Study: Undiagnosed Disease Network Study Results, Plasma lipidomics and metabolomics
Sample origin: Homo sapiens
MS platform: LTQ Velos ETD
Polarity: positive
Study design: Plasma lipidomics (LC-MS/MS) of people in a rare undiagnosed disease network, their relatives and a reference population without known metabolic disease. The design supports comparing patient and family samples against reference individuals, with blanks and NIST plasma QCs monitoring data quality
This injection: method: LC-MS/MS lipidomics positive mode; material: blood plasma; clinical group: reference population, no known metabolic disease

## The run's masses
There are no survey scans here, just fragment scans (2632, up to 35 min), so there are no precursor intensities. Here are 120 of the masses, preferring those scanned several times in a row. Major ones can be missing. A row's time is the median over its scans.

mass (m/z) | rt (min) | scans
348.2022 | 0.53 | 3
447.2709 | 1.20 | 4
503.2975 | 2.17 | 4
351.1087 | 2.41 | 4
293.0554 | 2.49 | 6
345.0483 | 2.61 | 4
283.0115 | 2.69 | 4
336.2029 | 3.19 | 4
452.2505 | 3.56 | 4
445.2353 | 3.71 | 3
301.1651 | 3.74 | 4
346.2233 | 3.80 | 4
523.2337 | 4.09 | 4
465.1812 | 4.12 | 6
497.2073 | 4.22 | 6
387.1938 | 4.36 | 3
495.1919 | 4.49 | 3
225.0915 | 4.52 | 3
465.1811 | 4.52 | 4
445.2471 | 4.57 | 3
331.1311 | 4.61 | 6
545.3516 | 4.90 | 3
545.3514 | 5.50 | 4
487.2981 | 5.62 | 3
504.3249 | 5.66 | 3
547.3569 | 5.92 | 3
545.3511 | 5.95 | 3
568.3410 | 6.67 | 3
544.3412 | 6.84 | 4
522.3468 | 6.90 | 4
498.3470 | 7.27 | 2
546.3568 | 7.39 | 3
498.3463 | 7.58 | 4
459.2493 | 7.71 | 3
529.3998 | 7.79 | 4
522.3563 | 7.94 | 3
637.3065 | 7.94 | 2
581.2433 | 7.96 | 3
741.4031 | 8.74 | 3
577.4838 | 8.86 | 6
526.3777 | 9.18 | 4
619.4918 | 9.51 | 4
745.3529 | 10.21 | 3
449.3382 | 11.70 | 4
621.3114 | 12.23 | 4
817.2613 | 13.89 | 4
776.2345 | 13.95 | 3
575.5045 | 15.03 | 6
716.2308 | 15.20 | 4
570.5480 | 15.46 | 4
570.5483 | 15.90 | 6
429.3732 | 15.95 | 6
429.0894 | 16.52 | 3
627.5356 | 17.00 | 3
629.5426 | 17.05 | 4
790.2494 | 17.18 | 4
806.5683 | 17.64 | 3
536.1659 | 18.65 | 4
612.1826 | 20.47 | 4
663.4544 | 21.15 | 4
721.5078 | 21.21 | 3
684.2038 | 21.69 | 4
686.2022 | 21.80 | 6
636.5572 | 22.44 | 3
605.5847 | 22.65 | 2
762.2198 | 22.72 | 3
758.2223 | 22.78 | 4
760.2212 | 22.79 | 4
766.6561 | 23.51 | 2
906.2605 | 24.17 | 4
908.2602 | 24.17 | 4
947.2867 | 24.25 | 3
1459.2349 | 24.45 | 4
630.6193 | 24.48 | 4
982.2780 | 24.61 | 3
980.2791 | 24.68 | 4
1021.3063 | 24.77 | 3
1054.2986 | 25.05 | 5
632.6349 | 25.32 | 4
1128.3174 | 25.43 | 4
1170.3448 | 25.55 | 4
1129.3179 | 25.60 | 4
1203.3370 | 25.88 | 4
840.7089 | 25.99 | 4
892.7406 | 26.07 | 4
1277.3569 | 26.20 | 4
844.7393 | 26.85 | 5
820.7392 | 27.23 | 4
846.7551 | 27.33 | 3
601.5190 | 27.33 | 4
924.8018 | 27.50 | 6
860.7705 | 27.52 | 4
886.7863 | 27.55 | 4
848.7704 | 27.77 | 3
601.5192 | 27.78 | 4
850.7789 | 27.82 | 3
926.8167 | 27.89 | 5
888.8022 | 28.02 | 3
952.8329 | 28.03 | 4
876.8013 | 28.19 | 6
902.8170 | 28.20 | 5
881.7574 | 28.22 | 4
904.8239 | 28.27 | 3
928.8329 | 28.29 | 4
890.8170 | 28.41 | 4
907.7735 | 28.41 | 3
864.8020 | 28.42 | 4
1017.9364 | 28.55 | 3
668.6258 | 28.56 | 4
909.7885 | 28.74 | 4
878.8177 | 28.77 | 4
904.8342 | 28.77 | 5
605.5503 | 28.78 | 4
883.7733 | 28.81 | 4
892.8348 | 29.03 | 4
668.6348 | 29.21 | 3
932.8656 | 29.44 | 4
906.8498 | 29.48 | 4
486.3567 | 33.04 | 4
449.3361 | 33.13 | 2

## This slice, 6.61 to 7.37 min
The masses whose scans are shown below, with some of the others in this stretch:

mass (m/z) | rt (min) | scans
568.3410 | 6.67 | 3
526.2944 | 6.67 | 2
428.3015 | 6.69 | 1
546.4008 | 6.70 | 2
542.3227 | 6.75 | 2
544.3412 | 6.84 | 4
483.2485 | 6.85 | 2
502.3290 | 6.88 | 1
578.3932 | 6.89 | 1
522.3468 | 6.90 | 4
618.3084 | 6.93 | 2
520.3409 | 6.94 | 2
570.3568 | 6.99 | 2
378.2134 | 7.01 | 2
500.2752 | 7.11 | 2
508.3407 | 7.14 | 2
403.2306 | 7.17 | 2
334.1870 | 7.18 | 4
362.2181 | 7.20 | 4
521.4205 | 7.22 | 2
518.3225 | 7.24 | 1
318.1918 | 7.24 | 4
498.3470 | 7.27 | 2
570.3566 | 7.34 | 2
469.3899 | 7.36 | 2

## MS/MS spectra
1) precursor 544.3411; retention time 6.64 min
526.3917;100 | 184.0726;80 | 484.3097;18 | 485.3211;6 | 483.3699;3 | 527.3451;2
The ion is C28H51NO7P+. This scan alone may not settle the call. Some main peaks are unassigned, so the spectrum may be mixed.

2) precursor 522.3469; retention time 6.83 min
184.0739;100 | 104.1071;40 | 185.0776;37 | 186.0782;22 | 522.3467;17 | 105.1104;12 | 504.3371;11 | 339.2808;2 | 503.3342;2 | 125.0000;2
Likely the lipid LPC 18:2 (C26H50NO7P, [M+H]+). The selected precursor is its M+2 isotope peak.

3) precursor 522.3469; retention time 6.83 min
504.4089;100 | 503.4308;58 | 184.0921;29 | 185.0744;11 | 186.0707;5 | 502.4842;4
The ion is C26H51NO7P+. The selected precursor is its M+2 isotope peak.

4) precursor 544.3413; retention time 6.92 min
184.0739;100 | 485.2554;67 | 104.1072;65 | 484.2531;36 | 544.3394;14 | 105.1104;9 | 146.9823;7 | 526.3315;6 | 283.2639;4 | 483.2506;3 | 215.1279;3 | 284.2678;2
Likely the lipid LPC 20:4 (C28H50NO7P, [M+H]+).
Peak assignments:
  104.1072 C5H14NO+
  184.0739 C5H15NO4P+
  526.3315 C28H49NO6P+
  544.3394 C28H51NO7P+ (precursor)

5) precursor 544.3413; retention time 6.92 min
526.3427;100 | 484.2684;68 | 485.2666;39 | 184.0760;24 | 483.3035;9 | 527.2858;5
The ion is C28H51NO7P+. This scan alone may not settle the call. Some main peaks are unassigned, so the spectrum may be mixed.

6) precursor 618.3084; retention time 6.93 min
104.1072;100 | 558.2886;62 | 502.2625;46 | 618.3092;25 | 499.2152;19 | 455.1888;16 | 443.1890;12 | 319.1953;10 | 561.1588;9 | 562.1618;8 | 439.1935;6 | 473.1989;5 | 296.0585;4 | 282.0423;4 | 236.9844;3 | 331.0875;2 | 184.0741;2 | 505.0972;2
Losses from the precursor: C2H4O2 to 558.2886. Fragments with one fitting formula: 104.1072 C5H14NO+. Possible markers: 104.1072 (choline). No formula scored well. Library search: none.

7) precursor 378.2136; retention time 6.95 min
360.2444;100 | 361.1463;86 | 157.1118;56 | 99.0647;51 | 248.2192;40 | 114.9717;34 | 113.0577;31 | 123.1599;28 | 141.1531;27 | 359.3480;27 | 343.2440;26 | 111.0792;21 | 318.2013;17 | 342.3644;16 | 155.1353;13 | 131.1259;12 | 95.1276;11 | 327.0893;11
Ion formula probably C17H32NO8+. This scan alone may not settle the call. Some main peaks are unassigned, so the spectrum may be mixed.

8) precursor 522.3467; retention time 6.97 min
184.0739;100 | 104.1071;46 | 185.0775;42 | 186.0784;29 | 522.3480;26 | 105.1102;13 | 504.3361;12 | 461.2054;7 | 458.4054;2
Losses from the precursor: H2O to 504.3361. Fragments with one fitting formula: 104.1071 C5H14NO+. Possible markers: 104.1071 (choline). No formula scored well. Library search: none.

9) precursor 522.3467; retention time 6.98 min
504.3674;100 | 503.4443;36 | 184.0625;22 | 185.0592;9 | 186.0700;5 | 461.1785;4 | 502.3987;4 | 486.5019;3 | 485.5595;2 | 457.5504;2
Ion formula probably C26H51NO7P+. The selected precursor is its M+2 isotope peak.

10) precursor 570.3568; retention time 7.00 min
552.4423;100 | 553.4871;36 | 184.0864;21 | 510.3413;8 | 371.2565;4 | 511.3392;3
Ion formula probably C30H53NO7P+. This scan alone may not settle the call. Some main peaks are unassigned, so the spectrum may be mixed.

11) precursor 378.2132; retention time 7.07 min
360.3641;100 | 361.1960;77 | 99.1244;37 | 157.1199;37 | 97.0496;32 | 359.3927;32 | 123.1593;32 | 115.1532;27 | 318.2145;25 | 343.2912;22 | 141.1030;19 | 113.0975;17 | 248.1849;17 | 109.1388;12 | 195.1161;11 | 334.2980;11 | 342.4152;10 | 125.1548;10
Ion formula probably C17H32NO8+. This scan alone may not settle the call. Some main peaks are unassigned, so the spectrum may be mixed.

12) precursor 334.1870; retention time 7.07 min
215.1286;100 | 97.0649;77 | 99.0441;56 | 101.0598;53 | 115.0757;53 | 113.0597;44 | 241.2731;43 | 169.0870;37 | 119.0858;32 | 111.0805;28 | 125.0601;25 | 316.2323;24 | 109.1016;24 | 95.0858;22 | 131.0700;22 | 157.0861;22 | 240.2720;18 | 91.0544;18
Likely formula C15H24O7 ([M+NH4]+, ion C15H28NO7+). This scan alone may not settle the call.
Peak assignments:
  91.0544 C7H7+
  95.0858 C7H11+
  97.0649 C6H9O+
  99.0441 C5H7O2+
  101.0598 C5H9O2+
  109.1016 C8H13+
  111.0805 C7H11O+
  113.0597 C6H9O2+
  115.0757 C6H11O2+
  119.0858 C9H11+
  125.0601 C7H9O2+
  131.0700 C6H11O3+
  157.0861 C8H13O3+
  169.0870 C9H13O3+
  215.1286 C11H19O4+

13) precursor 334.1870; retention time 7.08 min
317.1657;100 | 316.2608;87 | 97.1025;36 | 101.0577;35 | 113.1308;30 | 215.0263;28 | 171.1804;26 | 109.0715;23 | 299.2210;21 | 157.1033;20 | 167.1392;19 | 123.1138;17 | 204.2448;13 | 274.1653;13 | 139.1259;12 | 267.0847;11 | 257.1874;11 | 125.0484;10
The ion is C15H28NO7+. This scan alone may not settle the call.

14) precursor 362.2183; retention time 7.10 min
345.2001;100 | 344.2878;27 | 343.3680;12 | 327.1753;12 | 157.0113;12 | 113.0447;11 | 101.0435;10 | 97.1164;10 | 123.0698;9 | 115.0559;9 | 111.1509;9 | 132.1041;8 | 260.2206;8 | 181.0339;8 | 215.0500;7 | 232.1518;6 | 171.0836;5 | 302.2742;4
The ion is C17H32NO7+. This scan alone may not settle the call. Some main peaks are unassigned, so the spectrum may be mixed.

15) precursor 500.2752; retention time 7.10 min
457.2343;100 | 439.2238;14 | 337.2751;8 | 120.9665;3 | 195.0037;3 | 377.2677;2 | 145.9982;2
A weak lead: LPE 18:2, C23H44NO7P, [M+Na]+.
Peak assignments:
  337.2751 C21H37O3+
  439.2238 C21H37NaO6P+
  457.2343 C21H39NaO7P+

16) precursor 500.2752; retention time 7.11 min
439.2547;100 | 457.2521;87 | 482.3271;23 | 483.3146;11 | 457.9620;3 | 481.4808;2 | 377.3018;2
The ion is C23H44NNaO7P+. This scan alone may not settle the call.

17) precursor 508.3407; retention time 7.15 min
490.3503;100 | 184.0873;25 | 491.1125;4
Ion formula probably C25H51NO7P+. This scan alone may not settle the call. Some main peaks are unassigned, so the spectrum may be mixed.

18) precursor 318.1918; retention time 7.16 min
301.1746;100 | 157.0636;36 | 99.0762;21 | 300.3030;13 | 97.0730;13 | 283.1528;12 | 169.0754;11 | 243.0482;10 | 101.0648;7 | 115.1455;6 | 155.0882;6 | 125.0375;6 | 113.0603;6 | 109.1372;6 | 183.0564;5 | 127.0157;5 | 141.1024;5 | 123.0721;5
The ion is C15H28NO6+. This scan alone may not settle the call. Some main peaks are unassigned, so the spectrum may be mixed.

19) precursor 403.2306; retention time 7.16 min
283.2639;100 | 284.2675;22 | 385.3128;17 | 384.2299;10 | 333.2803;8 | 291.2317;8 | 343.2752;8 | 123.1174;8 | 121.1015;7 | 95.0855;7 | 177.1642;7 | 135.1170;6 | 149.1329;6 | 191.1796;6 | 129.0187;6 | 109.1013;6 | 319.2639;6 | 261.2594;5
Ion formula probably C18H36NaO8+. This spectrum alone may not be enough to confirm it.

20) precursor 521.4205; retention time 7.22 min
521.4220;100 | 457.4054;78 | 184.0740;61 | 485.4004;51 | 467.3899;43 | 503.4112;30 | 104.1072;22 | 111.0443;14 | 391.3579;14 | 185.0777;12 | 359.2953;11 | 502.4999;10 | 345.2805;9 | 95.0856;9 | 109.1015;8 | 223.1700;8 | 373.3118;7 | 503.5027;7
Losses from the precursor: H2O to 503.4112, 2 H2O to 485.4004, 3 H2O to 467.3899, CH2O2 + H2O to 457.4054. Fragments with one fitting formula: 111.0443 C6H7O2+, 109.1015 C8H13+, 104.1072 C5H14NO+, 95.0856 C7H11+. Possible markers: 104.1072 (choline). No formula scored well. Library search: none.

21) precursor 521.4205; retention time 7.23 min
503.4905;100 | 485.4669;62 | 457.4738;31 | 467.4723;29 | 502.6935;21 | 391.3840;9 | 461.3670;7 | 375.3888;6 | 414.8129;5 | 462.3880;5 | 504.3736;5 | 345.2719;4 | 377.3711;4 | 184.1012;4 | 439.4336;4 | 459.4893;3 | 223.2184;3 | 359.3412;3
Ion formula probably C32H57O5+. This scan alone may not settle the call. Some main peaks are unassigned, so the spectrum may be mixed.

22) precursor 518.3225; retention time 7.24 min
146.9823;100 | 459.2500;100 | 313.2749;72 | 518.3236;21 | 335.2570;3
A weak lead: LPC 16:0, C24H50NO7P, [M+Na]+.
Peak assignments:
  146.9823 C2H5NaO4P+
  313.2749 C19H37O3+
  459.2500 C21H41NaO7P+
  518.3236 C24H50NNaO7P+ (precursor)

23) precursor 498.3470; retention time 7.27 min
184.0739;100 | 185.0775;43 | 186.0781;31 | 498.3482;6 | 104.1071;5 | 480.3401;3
The ion is C24H51NO7P+. Likely class: Glycerophospholipids. The selected precursor is its M+2 isotope peak.

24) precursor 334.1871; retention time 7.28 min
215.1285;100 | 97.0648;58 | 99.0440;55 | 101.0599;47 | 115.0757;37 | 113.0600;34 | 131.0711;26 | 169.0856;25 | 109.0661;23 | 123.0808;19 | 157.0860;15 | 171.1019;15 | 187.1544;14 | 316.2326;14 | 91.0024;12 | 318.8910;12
Likely formula C15H24O7 ([M+NH4]+, ion C15H28NO7+). This scan alone may not settle the call.
Peak assignments:
  91.0024 C2H3O4+
  97.0648 C6H9O+
  99.0440 C5H7O2+
  101.0599 C5H9O2+
  113.0600 C6H9O2+
  115.0757 C6H11O2+
  123.0808 C8H11O+
  131.0711 C6H11O3+
  157.0860 C8H13O3+
  169.0856 C9H13O3+
  171.1019 C9H15O3+
  215.1285 C11H19O4+

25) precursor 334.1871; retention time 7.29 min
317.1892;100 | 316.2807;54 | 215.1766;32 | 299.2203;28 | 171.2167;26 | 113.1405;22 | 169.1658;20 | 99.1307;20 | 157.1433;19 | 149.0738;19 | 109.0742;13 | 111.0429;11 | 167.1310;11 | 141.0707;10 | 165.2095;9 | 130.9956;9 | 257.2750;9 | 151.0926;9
Ion formula probably C15H28NO7+. This scan alone may not settle the call.

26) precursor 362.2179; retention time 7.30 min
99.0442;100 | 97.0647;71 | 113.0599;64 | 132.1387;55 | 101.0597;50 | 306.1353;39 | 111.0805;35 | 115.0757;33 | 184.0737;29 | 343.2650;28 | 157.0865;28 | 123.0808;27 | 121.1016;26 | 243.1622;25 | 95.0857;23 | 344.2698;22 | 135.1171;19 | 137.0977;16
The ion is C17H32NO7+. This scan alone may not settle the call.
Peak assignments:
  95.0857 C7H11+
  97.0647 C6H9O+
  99.0442 C5H7O2+
  101.0597 C5H9O2+
  111.0805 C7H11O+
  113.0599 C6H9O2+
  115.0757 C6H11O2+
  121.1016 C9H13+
  123.0808 C8H11O+
  135.1171 C10H15+
  157.0865 C8H13O3+
  243.1622 C16H21NO+•

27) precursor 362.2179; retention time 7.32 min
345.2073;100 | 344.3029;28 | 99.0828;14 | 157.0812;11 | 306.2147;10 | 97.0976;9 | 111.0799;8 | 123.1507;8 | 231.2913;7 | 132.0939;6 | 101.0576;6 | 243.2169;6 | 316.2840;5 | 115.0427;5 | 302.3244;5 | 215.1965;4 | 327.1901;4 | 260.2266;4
Ion formula probably C17H32NO7+. This scan alone may not settle the call. Some main peaks are unassigned, so the spectrum may be mixed.

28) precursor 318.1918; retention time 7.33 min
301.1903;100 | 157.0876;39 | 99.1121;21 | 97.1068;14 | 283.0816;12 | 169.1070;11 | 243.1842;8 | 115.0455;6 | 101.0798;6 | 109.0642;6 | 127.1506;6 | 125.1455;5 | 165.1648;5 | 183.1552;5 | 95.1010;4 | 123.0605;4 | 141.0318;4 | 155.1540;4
The ion is C15H28NO6+. This scan alone may not settle the call.
Peak assignments:
  109.0642 C7H9O+
  165.1648 C12H21+

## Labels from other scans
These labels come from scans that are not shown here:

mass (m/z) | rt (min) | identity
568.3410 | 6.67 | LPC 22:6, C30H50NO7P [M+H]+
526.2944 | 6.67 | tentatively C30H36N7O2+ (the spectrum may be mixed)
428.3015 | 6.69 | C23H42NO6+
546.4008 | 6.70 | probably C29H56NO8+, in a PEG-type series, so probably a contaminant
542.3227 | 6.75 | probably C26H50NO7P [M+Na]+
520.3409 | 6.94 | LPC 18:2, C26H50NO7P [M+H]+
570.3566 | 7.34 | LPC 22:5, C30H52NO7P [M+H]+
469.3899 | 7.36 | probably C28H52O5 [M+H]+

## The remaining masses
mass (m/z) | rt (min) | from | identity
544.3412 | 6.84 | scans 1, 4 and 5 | likely LPC 20:4, C28H50NO7P [M+H]+
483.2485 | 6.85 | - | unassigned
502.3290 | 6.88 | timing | probably [M+H-H2O]+ of the molecule that gives 520.3409 (LPC 18:2)
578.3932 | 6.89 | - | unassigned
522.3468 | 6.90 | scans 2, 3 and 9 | perhaps an isotope peak of C26H51NO7P+
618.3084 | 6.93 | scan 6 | unassigned
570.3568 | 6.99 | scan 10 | tentatively C30H53NO7P+ (the spectrum may be mixed)
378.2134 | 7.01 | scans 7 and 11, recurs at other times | tentatively C17H32NO8+ (the spectrum may be mixed) (perhaps background, or a peak's tail)
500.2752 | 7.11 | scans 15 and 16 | tentatively LPE 18:2, C23H44NO7P [M+Na]+
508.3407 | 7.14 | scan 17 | tentatively C25H51NO7P+ (the spectrum may be mixed)
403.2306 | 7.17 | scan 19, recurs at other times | tentatively C18H36NaO8+ (perhaps background, or a peak's tail)
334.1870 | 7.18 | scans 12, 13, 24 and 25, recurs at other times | probably C15H24O7 [M+NH4]+ (perhaps background, or a peak's tail)
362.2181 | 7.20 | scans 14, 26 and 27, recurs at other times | probably C17H32NO7+ (the spectrum may be mixed) (perhaps background, or a peak's tail)
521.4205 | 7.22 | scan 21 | tentatively C32H57O5+ (the spectrum may be mixed)
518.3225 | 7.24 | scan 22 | tentatively LPC 16:0, C24H50NO7P [M+Na]+
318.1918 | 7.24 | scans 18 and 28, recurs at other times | probably C15H28NO6+ (the spectrum may be mixed) (perhaps background, or a peak's tail)
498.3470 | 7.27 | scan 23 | perhaps an isotope peak of C24H51NO7P+

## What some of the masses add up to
- At 6.94 min, 2 masses probably come from one molecule, LPC 18:2 (C26H50NO7P): 520.3409 [M+H]+ and 502.3290 [M+H-H2O]+.